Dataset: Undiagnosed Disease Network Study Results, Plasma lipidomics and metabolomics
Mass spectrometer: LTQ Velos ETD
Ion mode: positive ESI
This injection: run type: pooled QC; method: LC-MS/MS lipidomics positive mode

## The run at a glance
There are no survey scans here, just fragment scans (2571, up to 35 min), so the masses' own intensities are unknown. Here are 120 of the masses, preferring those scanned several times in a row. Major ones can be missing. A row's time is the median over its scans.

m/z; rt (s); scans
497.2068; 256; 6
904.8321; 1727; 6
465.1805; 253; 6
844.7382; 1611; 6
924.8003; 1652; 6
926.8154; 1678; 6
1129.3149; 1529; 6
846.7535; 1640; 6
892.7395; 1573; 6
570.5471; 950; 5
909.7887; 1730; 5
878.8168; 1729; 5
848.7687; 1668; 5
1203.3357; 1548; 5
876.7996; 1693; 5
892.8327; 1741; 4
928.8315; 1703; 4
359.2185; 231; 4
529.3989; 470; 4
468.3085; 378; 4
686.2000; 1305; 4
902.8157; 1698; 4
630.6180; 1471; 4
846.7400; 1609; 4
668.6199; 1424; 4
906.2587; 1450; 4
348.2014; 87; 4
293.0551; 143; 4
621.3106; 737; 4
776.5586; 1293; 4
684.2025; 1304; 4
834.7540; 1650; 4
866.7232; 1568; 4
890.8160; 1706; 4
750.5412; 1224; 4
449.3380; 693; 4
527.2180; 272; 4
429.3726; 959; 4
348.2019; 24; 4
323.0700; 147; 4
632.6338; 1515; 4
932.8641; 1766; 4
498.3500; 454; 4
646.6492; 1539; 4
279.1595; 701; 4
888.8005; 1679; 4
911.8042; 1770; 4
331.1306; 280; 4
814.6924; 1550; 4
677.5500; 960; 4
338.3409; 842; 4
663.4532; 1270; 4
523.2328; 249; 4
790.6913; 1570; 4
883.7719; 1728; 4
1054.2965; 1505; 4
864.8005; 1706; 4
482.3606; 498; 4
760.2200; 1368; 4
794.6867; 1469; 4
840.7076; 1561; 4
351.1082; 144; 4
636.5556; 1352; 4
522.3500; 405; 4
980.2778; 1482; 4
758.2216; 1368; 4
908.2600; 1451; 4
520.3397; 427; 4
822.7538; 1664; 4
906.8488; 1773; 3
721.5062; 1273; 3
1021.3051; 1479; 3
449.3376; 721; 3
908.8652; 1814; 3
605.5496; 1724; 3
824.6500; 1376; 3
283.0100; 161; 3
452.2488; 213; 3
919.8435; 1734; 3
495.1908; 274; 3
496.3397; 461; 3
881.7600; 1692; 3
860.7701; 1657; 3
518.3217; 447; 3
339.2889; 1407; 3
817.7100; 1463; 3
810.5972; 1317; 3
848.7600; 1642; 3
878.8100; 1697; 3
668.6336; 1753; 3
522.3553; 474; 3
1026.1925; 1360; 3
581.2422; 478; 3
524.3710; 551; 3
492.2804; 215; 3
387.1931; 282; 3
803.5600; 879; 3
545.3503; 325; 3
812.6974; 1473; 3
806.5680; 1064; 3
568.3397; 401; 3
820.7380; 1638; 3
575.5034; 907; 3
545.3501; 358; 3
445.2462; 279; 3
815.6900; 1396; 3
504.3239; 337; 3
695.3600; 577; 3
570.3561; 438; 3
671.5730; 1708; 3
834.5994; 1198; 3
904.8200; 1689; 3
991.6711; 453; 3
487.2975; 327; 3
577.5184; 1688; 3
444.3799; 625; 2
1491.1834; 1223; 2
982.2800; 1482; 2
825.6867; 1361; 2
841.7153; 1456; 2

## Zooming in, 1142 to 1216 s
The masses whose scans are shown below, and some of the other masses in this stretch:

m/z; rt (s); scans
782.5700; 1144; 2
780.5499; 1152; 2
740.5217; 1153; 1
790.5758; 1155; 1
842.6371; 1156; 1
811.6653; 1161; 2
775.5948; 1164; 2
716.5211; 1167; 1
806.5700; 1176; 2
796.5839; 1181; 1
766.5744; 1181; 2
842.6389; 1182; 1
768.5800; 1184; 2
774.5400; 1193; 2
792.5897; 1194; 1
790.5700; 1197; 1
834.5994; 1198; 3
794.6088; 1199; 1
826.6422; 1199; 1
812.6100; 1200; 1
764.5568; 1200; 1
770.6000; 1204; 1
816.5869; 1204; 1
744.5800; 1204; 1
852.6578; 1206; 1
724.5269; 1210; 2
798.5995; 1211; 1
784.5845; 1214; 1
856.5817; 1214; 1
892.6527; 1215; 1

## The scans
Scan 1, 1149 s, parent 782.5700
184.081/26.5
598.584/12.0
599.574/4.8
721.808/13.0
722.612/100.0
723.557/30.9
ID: Ion formula probably C44H81NO8P+. A better scan would help confirm this. Much of the strong signal is not assigned to this ion.

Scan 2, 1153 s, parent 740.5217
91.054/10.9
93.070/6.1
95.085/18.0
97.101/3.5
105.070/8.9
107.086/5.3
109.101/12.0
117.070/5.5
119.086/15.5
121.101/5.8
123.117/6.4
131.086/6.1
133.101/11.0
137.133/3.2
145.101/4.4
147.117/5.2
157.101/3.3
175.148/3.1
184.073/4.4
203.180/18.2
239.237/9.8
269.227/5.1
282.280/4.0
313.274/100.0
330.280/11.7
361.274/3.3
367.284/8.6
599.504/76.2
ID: phosphatidylethanolamine; PE 36:4; C41H74NO8P; [M+H]+.
Peaks: 91.054 = C7H7+; 93.070 = C7H9+; 95.085 = C7H11+; 105.070 = C8H9+; 107.086 = C8H11+; 109.101 = C8H13+; 117.070 = C9H9+; 119.086 = C9H11+; 121.101 = C9H13+; 123.117 = C9H15+; 131.086 = C10H11+; 133.101 = C10H13+; 145.101 = C11H13+; 147.117 = C11H15+; 203.180 = C15H23+; 239.237 = C16H31O+; 269.227 = C20H29+; 282.280 = C18H36NO+; 313.274 = C19H37O3+; 330.280 = C22H36NO+; 367.284 = C22H39O4+; 599.504 = C39H67O4+

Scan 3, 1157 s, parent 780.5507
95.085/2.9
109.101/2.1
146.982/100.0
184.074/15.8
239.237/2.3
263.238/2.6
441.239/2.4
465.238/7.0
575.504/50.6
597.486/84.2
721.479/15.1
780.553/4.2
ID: Ion C42H80NNaO8P+, likely [M+Na]+ of C42H80NO8P; structure open. (p = 0.83). Class: Glycerophospholipids.
Peaks: 146.982 = C2H5NaO4P+; 465.238 = C23H39NaO6P+; 721.479 = C39H71NaO8P+; 780.553 = C42H80NNaO8P+ precursor

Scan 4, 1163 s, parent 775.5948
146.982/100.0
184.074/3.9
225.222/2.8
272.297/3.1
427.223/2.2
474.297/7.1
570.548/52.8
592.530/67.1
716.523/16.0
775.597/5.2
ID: Ion formula probably C42H84N2O8P+. (p = 0.80). Class: Glycerophospholipids. A better scan would help confirm this.
Peaks: 474.297 = C24H45NO6P+; 592.530 = C37H70NO4+; 716.523 = C39H75NO8P+; 775.597 = C42H84N2O8P+ precursor

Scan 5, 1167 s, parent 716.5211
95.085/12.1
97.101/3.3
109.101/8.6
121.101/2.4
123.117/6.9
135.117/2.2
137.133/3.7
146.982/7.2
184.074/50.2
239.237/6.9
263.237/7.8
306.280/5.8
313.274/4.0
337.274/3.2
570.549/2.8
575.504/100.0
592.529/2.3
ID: The ion is C39H75NO8P+. (p = 1.00). Class: Glycerophospholipids.
Peaks: 95.085 = C7H11+; 109.101 = C8H13+; 123.117 = C9H15+; 184.074 = C5H15NO4P+; 239.237 = C16H31O+; 263.237 = C18H31O+; 306.280 = C20H36NO+; 575.504 = C37H67O4+

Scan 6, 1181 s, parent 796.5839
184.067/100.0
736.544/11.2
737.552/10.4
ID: Ion formula probably C45H83NO8P+. Much of the strong signal is not assigned to this ion.

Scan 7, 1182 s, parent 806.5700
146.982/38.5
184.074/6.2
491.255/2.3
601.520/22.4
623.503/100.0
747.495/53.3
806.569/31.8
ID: Likely the lipid PC 36:3 (C44H82NO8P, [M+Na]+). (p = 0.84).
Peaks: 146.982 = C2H5NaO4P+; 601.520 = C39H69O4+; 747.495 = C41H73NaO8P+; 806.569 = C44H82NNaO8P+ precursor

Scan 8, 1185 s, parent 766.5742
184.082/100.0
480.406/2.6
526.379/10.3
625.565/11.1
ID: Ion formula probably C44H81NO7P+. A better scan would help confirm this.

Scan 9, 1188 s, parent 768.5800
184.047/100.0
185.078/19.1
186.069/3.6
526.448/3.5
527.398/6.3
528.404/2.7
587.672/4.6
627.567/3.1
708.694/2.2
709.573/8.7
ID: Ion formula probably C44H81NO7P+. What was isolated is the M+2 isotope of that ion.

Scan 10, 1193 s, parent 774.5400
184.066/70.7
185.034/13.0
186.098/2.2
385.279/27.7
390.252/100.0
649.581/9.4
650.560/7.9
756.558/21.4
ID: Ion formula probably C45H77NO7P+. A better scan would help confirm this. (p = 0.76)

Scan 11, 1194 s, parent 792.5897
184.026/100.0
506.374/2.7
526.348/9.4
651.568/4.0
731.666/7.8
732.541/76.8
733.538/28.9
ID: Ion formula probably C46H83NO7P+.

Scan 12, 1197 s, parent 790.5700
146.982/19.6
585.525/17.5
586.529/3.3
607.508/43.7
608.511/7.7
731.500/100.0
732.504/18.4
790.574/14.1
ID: Ion C44H82NNaO7P+, likely [M+Na]+ of C44H82NO7P; structure open. (p = 0.77). Class: Glycerophospholipids.
Peaks: 146.982 = C2H5NaO4P+; 585.525 = C39H69O3+; 731.500 = C41H73NaO7P+; 790.574 = C44H82NNaO7P+ precursor

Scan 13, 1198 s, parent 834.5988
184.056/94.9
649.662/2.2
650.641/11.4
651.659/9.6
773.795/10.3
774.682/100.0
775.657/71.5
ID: The ion is C48H85NO8P+. A better scan would help confirm this. Much of the strong signal is not assigned to this ion.

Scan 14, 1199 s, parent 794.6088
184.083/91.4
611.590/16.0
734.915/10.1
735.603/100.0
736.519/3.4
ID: Ion formula probably C46H85NO7P+. A better scan would help confirm this. (p = 0.78).
Peaks: 735.603 = C45H84O5P+

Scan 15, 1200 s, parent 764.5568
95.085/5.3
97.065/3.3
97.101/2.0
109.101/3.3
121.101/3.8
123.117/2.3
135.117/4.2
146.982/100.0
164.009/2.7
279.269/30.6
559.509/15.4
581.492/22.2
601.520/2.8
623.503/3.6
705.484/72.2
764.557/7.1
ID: Ion C42H80NNaO7P+, likely [M+Na]+ of C42H80NO7P; structure open. (p = 0.98).
Peaks: 95.085 = C7H11+; 135.117 = C10H15+; 146.982 = C2H5NaO4P+; 279.269 = C19H35O+; 705.484 = C39H71NaO7P+; 764.557 = C42H80NNaO7P+ precursor

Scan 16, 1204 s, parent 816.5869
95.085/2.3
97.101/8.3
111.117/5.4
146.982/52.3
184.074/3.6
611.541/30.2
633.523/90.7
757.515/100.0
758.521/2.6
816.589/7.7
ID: Ion C46H84NNaO7P+, likely [M+Na]+ of C46H84NO7P; structure open. (p = 0.95). Class: Glycerophospholipids.
Peaks: 97.101 = C7H13+; 111.117 = C8H15+; 146.982 = C2H5NaO4P+; 757.515 = C43H75NaO7P+; 816.589 = C46H84NNaO7P+ precursor

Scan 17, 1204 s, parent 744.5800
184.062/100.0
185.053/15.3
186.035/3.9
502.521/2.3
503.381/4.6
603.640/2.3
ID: Ion formula probably C42H81NO7P+. What was isolated is the M+2 isotope of that ion.

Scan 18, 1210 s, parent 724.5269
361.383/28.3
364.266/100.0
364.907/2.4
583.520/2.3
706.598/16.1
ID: Ion formula probably C41H75NO7P+. A better scan would help confirm this.

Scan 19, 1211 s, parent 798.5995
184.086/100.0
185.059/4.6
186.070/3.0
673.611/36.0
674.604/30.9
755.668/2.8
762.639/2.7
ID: Ion formula probably C45H85NO8P+. (p = 0.74). Class: Glycerophospholipids. A better scan would help confirm this.
Peaks: 673.611 = C44H81O4+

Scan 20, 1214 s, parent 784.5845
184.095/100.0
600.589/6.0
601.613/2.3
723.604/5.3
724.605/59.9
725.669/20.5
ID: Ion formula probably C44H83NO8P+.

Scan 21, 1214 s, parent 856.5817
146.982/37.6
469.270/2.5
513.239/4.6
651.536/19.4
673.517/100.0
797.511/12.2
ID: A weak lead: PC 40:6, C48H84NO8P, [M+Na]+. (p = 0.61).
Peaks: 146.982 = C2H5NaO4P+; 513.239 = C27H39NaO6P+; 797.511 = C45H75NaO8P+

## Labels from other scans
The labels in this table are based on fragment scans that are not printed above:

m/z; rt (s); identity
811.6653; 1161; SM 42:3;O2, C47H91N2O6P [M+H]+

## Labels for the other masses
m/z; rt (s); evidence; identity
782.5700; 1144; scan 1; tentatively C44H81NO8P+ (the spectrum may be mixed)
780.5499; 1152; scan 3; probably C42H80NO8P [M+Na]+
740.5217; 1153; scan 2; PE 36:4, C41H74NO8P [M+H]+
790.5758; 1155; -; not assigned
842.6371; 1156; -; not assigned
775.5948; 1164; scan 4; tentatively C42H84N2O8P+
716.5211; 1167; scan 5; C39H75NO8P+
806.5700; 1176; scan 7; likely PC 36:3, C44H82NO8P [M+Na]+
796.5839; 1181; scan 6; tentatively C45H83NO8P+ (the spectrum may be mixed)
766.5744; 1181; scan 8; tentatively C44H81NO7P+
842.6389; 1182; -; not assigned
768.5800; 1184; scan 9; perhaps an isotope peak of C44H81NO7P+
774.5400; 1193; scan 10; tentatively C45H77NO7P+
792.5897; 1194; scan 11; tentatively C46H83NO7P+
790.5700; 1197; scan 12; probably C44H82NO7P [M+Na]+
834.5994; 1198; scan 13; probably C48H85NO8P+ (the spectrum may be mixed)
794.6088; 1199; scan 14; tentatively C46H85NO7P+
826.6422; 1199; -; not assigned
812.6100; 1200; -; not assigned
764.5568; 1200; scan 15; probably C42H80NO7P [M+Na]+
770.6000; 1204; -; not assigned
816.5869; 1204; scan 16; probably C46H84NO7P [M+Na]+
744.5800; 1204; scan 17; perhaps an isotope peak of C42H81NO7P+
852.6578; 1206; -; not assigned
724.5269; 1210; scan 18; tentatively C41H75NO7P+
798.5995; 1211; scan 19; tentatively C45H85NO8P+
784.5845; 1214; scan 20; tentatively C44H83NO8P+
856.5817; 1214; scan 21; tentatively PC 40:6, C48H84NO8P [M+Na]+
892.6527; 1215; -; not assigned